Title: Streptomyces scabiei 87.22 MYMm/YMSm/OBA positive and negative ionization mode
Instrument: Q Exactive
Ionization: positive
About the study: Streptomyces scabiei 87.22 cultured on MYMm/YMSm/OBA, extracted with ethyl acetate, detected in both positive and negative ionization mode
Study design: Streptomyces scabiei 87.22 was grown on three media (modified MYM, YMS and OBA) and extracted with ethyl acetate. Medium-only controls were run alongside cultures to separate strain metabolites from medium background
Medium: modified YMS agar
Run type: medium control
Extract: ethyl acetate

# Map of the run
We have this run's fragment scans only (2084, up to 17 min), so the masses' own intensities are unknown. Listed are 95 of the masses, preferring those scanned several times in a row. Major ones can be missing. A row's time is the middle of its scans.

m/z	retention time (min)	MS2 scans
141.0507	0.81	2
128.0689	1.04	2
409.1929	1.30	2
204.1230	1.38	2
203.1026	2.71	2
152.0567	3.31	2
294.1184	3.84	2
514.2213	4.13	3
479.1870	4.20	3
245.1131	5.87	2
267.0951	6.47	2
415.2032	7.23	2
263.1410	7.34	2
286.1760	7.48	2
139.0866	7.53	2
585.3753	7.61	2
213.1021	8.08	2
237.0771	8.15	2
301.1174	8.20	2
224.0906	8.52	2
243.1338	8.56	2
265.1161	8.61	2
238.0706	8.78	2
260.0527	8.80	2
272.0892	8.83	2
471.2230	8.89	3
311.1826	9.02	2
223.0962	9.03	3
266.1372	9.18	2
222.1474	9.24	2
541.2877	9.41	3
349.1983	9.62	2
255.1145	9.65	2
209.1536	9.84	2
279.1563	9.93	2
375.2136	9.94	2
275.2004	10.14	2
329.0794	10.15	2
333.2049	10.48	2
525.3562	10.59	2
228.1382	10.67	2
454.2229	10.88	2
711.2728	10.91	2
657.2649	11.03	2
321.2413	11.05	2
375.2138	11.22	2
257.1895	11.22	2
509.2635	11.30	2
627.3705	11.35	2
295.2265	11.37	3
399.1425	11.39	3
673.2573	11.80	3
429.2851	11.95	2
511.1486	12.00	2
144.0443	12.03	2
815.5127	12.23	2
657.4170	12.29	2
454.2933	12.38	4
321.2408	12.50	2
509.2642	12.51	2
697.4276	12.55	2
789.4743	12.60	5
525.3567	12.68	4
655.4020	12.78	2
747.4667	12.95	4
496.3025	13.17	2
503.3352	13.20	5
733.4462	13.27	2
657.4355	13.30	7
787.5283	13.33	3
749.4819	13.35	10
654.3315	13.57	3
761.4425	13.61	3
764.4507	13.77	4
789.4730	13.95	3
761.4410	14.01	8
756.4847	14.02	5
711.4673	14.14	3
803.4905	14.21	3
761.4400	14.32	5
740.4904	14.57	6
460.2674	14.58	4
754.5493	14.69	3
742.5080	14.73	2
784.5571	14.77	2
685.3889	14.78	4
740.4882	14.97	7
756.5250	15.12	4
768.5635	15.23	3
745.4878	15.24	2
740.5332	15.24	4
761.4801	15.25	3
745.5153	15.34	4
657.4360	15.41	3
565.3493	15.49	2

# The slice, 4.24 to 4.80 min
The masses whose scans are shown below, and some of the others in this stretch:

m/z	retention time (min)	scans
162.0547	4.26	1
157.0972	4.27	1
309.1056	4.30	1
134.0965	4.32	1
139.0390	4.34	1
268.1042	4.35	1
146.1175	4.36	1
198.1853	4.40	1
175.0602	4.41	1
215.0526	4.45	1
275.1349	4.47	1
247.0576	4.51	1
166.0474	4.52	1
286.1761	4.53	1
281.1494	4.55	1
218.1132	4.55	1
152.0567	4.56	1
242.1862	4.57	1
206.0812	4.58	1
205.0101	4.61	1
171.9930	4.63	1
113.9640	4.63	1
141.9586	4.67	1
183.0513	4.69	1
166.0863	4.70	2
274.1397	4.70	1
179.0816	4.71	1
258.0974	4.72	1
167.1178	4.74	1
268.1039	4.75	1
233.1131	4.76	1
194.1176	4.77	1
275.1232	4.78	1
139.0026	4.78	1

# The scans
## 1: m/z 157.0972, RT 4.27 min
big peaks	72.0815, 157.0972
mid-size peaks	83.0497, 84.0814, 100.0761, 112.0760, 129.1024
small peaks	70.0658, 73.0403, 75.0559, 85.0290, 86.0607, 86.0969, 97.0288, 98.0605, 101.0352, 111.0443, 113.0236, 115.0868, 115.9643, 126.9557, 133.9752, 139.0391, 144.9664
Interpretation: Ion C7H13N2O2+, likely [M+H]+ of C7H12N2O2; structure open. Likely class: Carboxylic acids and derivatives.
Candidates for C7H12N2O2 [M+H]+, with the chance of each: CC(C)C1NC(=O)CNC1=O: 10%; 3-propylpiperazine-2,5-dione, CCCC1NC(=O)CNC1=O: 3%; not listed: 87%
Annotated peaks: 70.0658 C4H8N+; 72.0815 C4H10N+; 75.0559 C2H7N2O+; 83.0497 C5H7O+; 84.0814 C5H10N+; 86.0969 C5H12N+; 98.0605 C5H8NO+; 100.0761 C5H10NO+; 111.0443 C6H7O2+; 112.0760 C6H10NO+; 115.0868 C5H11N2O+; 129.1024 C6H13N2O+; 157.0972 C7H13N2O2+ (precursor)

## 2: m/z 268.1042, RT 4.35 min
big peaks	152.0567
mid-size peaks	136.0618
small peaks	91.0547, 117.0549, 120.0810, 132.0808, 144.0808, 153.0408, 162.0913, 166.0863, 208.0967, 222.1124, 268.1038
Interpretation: Ion C10H14N5O4+, likely [M+H]+ of C10H13N5O4; structure open.
Annotated peaks: 120.0810 C8H10N+; 136.0618 C5H6N5+; 152.0567 C5H6N5O+; 153.0408 C5H5N4O2+; 268.1038 C10H14N5O4+ (precursor)

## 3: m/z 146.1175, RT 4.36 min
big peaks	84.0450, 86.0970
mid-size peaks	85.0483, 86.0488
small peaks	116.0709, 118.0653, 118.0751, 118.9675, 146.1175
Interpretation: Ion formula C7H16NO2+; adduct and structure open. Likely class: Carboxylic acids and derivatives.
Annotated peaks: 84.0450 C4H6NO+; 86.0970 C5H12N+; 146.1175 C7H16NO2+ (precursor)

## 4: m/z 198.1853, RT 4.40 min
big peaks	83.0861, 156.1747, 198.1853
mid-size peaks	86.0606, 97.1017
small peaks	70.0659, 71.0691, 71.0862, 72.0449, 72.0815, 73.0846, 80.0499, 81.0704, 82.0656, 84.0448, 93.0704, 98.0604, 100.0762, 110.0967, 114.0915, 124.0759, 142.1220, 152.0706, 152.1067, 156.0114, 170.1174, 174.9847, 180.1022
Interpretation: Ion C12H24NO+, likely [M+H]+ of C12H23NO; structure open.
Annotated peaks: 70.0659 C4H8N+; 71.0862 C5H11+; 72.0449 C3H6NO+; 72.0815 C4H10N+; 81.0704 C6H9+; 82.0656 C5H8N+; 83.0861 C6H11+; 86.0606 C4H8NO+; 97.1017 C7H13+; 98.0604 C5H8NO+; 100.0762 C5H10NO+; 110.0967 C7H12N+; 114.0915 C6H12NO+; 156.1747 C10H22N+; 198.1853 C12H24NO+ (precursor)

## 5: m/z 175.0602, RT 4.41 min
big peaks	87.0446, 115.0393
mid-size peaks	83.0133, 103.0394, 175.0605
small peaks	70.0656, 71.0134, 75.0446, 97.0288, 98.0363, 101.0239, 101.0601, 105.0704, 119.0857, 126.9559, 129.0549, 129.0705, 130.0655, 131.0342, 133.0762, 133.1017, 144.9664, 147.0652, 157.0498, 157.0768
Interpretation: Ion formula C7H11O5+; adduct and structure open.
Annotated peaks: 71.0134 C3H3O2+; 75.0446 C3H7O2+; 83.0133 C4H3O2+; 87.0446 C4H7O2+; 97.0288 C5H5O2+; 101.0239 C4H5O3+; 101.0601 C5H9O2+; 103.0394 C4H7O3+; 115.0393 C5H7O3+; 129.0549 C6H9O3+; 157.0498 C7H9O4+; 175.0605 C7H11O5+ (precursor)

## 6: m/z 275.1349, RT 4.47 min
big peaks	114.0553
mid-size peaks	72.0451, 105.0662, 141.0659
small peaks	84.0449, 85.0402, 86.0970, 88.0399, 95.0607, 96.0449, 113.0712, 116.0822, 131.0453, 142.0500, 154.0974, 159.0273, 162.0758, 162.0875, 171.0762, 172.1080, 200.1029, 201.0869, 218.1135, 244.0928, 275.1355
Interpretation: Ion C10H19N4O5+, likely [M+H]+ of C10H18N4O5; structure open.
Annotated peaks: 72.0451 C3H6NO+; 86.0970 C5H12N+; 88.0399 C3H6NO2+; 105.0662 C3H9N2O2+; 114.0553 C5H8NO2+; 141.0659 C6H9N2O2+; 142.0500 C6H8NO3+; 154.0974 C7H12N3O+; 162.0758 C6H12NO4+; 162.0875 C5H12N3O3+; 171.0762 C7H11N2O3+; 200.1029 C8H14N3O3+; 218.1135 C8H16N3O4+; 244.0928 C9H14N3O5+; 275.1355 C10H19N4O5+ (precursor)

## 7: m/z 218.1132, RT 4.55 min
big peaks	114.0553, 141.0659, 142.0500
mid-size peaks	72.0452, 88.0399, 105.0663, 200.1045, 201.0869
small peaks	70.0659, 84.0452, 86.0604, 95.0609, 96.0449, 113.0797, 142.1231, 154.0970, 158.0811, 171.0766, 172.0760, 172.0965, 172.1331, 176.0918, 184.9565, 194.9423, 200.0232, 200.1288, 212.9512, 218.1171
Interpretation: Ion C8H16N3O4+, likely [M+H]+ of C8H15N3O4; structure open.
Annotated peaks: 70.0659 C4H8N+; 72.0452 C3H6NO+; 84.0452 C4H6NO+; 86.0604 C4H8NO+; 88.0399 C3H6NO2+; 95.0609 C5H7N2+; 96.0449 C5H6NO+; 105.0663 C3H9N2O2+; 114.0553 C5H8NO2+; 141.0659 C6H9N2O2+; 142.0500 C6H8NO3+; 154.0970 C7H12N3O+; 158.0811 C7H12NO3+; 171.0766 C7H11N2O3+; 176.0918 C7H14NO4+; 201.0869 C8H13N2O4+

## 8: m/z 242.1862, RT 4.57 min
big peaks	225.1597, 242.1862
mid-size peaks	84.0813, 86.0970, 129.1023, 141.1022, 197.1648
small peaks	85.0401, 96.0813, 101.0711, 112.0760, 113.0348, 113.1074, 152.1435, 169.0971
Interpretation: Ion C12H24N3O2+, likely [M+H]+ of C12H23N3O2; structure open.
Candidates for C12H23N3O2 [M+H]+, with the chance of each: 3-(4-aminobutyl)-6-(2-methylpropyl)piperazine-2,5-dione, CC(C)CC1NC(=O)C(CCCCN)NC1=O: 40%; 3-(4-aminobutyl)-6-[(2S)-butan-2-yl]piperazine-2,5-dione, CCC(C)C1NC(=O)C(CCCCN)NC1=O (in silico): 10%; not listed: 50%
Annotated peaks: 84.0813 C5H10N+; 85.0401 C3H5N2O+; 86.0970 C5H12N+; 112.0760 C6H10NO+; 113.0348 C4H5N2O2+; 113.1074 C6H13N2+; 129.1023 C6H13N2O+; 141.1022 C7H13N2O+; 152.1435 C10H18N+; 169.0971 C8H13N2O2+; 197.1648 C11H21N2O+; 225.1597 C12H21N2O2+; 242.1862 C12H24N3O2+ (precursor)

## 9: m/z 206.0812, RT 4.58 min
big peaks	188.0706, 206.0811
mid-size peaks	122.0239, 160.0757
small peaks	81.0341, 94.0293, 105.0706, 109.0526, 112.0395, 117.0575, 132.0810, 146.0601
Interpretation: Ion C11H12NO3+, likely [M+H]+ of C11H11NO3; structure open.
Candidates for C11H11NO3 [M+H]+, with the chance of each: C#CCCC(=O)Nc1c(O)cccc1O (in silico): 14%; 3-[(4-hydroxyanilino)methylidene]oxolan-2-one, O=C1OCCC1=CNc1ccc(O)cc1: 5%; not listed: 81%
Annotated peaks: 94.0293 C5H4NO+; 122.0239 C6H4NO2+; 132.0810 C9H10N+; 146.0601 C9H8NO+; 160.0757 C10H10NO+; 188.0706 C11H10NO2+; 206.0811 C11H12NO3+ (precursor)

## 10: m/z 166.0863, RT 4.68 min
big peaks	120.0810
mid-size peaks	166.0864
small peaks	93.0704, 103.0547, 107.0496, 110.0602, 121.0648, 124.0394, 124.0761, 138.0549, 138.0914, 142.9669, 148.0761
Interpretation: Ion formula C9H12NO2+; adduct and structure open.
Annotated peaks: 103.0547 C8H7+; 120.0810 C8H10N+; 138.0549 C7H8NO2+; 166.0864 C9H12NO2+ (precursor)

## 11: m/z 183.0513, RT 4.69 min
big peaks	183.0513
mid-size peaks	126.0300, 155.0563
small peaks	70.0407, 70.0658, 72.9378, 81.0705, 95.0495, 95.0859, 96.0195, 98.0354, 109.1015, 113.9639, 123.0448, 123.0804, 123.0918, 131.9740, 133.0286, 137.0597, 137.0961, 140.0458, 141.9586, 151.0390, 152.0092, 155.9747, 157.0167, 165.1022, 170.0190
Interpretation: Ion C6H7N4O3+, likely [M+H]+ of C6H6N4O3; structure open.
Candidates for C6H6N4O3 [M+H]+, with the chance of each: 1-methyluric acid, Cn1c(=O)[nH]c2[nH]c(=O)[nH]c2c1=O: 44%; CN1C(=O)NC(=N)C(=NC=O)C1=O: 10%; not listed: 46%
Annotated peaks: 98.0354 C3H4N3O+; 126.0300 C4H4N3O2+; 155.0563 C5H7N4O2+; 183.0513 C6H7N4O3+ (precursor)

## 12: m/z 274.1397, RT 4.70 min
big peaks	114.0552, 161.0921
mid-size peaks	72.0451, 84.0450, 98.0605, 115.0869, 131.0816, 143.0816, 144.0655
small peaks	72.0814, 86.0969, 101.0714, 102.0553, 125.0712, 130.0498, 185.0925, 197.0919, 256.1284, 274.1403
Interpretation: Ion C11H20N3O5+, likely [M+H]+ of C11H19N3O5; structure open.
Candidates for C11H19N3O5 [M+H]+, with the chance of each: CNC(=O)CCC(NC(=O)CCNC(C)=O)C(=O)O (in silico): 13%; CC(=O)NC(C)C(=O)NC(C)C(=O)NC(C)C(=O)O: 12%; not listed: 75%
Annotated peaks: 72.0451 C3H6NO+; 84.0450 C4H6NO+; 98.0605 C5H8NO+; 101.0714 C4H9N2O+; 114.0552 C5H8NO2+; 115.0869 C5H11N2O+; 125.0712 C6H9N2O+; 130.0498 C5H8NO3+; 131.0816 C5H11N2O2+; 143.0816 C6H11N2O2+; 144.0655 C6H10NO3+; 161.0921 C6H13N2O3+; 185.0925 C8H13N2O3+; 274.1403 C11H20N3O5+ (precursor)

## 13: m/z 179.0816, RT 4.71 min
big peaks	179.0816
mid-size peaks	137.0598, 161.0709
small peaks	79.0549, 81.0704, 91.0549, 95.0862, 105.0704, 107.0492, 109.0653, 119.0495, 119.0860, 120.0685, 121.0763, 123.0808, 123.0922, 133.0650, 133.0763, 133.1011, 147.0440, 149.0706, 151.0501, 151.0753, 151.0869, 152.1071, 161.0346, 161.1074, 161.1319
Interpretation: Ion formula C9H11N2O2+; adduct and structure open.
Annotated peaks: 79.0549 C6H7+; 81.0704 C6H9+; 91.0549 C7H7+; 95.0862 C7H11+; 105.0704 C8H9+; 107.0492 C7H7O+; 109.0653 C7H9O+; 119.0495 C8H7O+; 120.0685 C7H8N2+•; 121.0763 C7H9N2+; 123.0808 C8H11O+; 123.0922 C7H11N2+; 133.0763 C8H9N2+; 137.0598 C8H9O2+; 149.0706 C8H9N2O+; 151.0501 C7H7N2O2+; 151.0869 C8H11N2O+; 161.0709 C9H9N2O+; 179.0816 C9H11N2O2+ (precursor)

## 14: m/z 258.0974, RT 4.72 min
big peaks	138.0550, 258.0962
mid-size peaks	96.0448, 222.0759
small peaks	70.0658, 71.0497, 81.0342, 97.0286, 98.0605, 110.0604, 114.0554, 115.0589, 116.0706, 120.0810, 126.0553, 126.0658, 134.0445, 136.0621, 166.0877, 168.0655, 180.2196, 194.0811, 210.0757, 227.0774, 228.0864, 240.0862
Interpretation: Ion formula C11H16NO6+; adduct and structure open.
Candidates for C11H17NO7 [M+H-H2O]+, with the chance of each: C=CC(=O)N(C(C)=O)C1C(O)OC(CO)C(O)C1O: 25%; CC(O)=NC1C2OCC(O2)C(O)C1OC(C)C(=O)O: 3%; not listed: 72%
Annotated peaks: 70.0658 C4H8N+; 71.0497 C4H7O+; 96.0448 C5H6NO+; 97.0286 C5H5O2+; 98.0605 C5H8NO+; 110.0604 C6H8NO+; 114.0554 C5H8NO2+; 116.0706 C5H10NO2+; 126.0553 C6H8NO2+; 138.0550 C7H8NO2+; 168.0655 C8H10NO3+; 194.0811 C10H12NO3+; 210.0757 C10H12NO4+; 222.0759 C11H12NO4+; 228.0864 C10H14NO5+; 240.0862 C11H14NO5+; 258.0962 C11H16NO6+ (precursor)

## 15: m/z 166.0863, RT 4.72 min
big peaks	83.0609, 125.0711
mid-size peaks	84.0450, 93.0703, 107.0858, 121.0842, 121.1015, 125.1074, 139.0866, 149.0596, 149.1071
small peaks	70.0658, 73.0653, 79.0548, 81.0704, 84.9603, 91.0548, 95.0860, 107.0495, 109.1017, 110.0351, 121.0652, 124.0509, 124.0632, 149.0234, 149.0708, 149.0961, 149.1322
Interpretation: Ion C9H12NO2+, likely [M+H]+ of C9H11NO2; structure open. Much of the strong signal is not assigned to this ion.

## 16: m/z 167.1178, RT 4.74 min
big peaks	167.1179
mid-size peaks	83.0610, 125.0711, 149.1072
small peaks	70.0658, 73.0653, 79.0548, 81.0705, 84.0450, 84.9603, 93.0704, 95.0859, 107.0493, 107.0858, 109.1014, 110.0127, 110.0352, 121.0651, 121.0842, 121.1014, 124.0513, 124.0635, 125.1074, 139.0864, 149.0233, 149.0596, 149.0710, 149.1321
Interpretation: Ion C9H15N2O+, likely [M+H]+ of C9H14N2O; structure open.
Annotated peaks: 70.0658 C4H8N+; 73.0653 C4H9O+; 79.0548 C6H7+; 81.0705 C6H9+; 83.0610 C4H7N2+; 84.0450 C4H6NO+; 93.0704 C7H9+; 95.0859 C7H11+; 107.0493 C7H7O+; 107.0858 C8H11+; 109.1014 C8H13+; 121.0651 C8H9O+; 124.0635 C6H8N2O+•; 125.0711 C6H9N2O+; 125.1074 C7H13N2+; 139.0864 C7H11N2O+; 149.1072 C9H13N2+; 167.1179 C9H15N2O+ (precursor)

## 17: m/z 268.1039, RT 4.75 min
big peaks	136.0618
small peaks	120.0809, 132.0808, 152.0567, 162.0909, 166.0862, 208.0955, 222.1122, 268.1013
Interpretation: Tentatively Adenosine, Nc1ncnc2c1ncn2C1OC(CO)C(O)C1O (C10H13N5O4, [M+H]+). Likely class: Purine nucleosides.
Candidates for C10H13N5O4 [M+H]+, with the chance of each: Adenosine, Nc1ncnc2c1ncn2C1OC(CO)C(O)C1O: 66%; not listed: 34%
Annotated peaks: 120.0809 C8H10N+; 136.0618 C5H6N5+; 152.0567 C5H6N5O+; 268.1013 C10H14N5O4+ (precursor)

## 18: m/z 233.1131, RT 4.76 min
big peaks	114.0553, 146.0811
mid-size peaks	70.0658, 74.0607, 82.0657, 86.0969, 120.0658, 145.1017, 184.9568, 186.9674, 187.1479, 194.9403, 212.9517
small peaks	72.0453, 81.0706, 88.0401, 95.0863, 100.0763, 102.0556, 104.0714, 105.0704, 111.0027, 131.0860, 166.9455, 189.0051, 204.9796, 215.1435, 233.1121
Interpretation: Ion C9H17N2O5+, likely [M+H]+ of C9H16N2O5; structure open.
Annotated peaks: 70.0658 C4H8N+; 72.0453 C3H6NO+; 74.0607 C3H8NO+; 81.0706 C6H9+; 82.0657 C5H8N+; 86.0969 C5H12N+; 88.0401 C3H6NO2+; 95.0863 C7H11+; 100.0763 C5H10NO+; 102.0556 C4H8NO2+; 104.0714 C4H10NO2+; 105.0704 C8H9+; 114.0553 C5H8NO2+; 120.0658 C4H10NO3+; 146.0811 C6H12NO3+; 233.1121 C9H17N2O5+ (precursor)

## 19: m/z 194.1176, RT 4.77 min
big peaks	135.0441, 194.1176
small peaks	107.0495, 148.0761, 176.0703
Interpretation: Ion formula C11H16NO2+; adduct and structure open.
Annotated peaks: 107.0495 C7H7O+; 135.0441 C8H7O2+; 194.1176 C11H16NO2+ (precursor)

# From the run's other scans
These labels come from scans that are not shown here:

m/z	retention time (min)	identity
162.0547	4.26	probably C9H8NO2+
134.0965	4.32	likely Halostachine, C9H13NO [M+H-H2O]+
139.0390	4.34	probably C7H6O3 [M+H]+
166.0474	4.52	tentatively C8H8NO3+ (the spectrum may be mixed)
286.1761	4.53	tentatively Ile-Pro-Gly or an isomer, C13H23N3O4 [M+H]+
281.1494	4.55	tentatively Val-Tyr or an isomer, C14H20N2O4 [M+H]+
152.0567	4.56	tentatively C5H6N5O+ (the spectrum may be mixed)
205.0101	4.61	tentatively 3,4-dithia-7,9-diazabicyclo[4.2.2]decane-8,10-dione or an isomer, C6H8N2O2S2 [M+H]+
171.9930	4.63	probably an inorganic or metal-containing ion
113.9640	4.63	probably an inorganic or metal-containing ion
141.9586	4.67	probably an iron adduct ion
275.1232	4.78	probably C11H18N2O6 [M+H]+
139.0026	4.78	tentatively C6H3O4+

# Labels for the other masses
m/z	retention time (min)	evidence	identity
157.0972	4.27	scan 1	probably C7H12N2O2 [M+H]+
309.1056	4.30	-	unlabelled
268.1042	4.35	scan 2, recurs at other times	probably C10H13N5O4 [M+H]+ (perhaps background, or a peak's tail)
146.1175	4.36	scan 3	C7H16NO2+
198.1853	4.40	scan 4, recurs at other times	probably C12H23NO [M+H]+ (perhaps background, or a peak's tail)
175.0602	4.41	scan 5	C7H11O5+
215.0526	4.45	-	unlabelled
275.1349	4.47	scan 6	probably C10H18N4O5 [M+H]+
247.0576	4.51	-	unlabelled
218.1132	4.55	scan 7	probably C8H15N3O4 [M+H]+
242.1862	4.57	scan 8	probably C12H23N3O2 [M+H]+
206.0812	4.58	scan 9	probably C11H11NO3 [M+H]+
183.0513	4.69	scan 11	probably C6H6N4O3 [M+H]+
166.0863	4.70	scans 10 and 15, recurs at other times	probably C9H11NO2 [M+H]+ (the spectrum may be mixed) (perhaps background, or a peak's tail)
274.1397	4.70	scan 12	probably C11H19N3O5 [M+H]+
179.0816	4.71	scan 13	C9H11N2O2+
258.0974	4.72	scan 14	C11H16NO6+
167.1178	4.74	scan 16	probably C9H14N2O [M+H]+
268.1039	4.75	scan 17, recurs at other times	tentatively Adenosine, C10H13N5O4 [M+H]+ (perhaps background, or a peak's tail)
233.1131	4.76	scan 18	probably C9H16N2O5 [M+H]+
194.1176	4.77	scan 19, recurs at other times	C11H16NO2+ (perhaps background, or a peak's tail)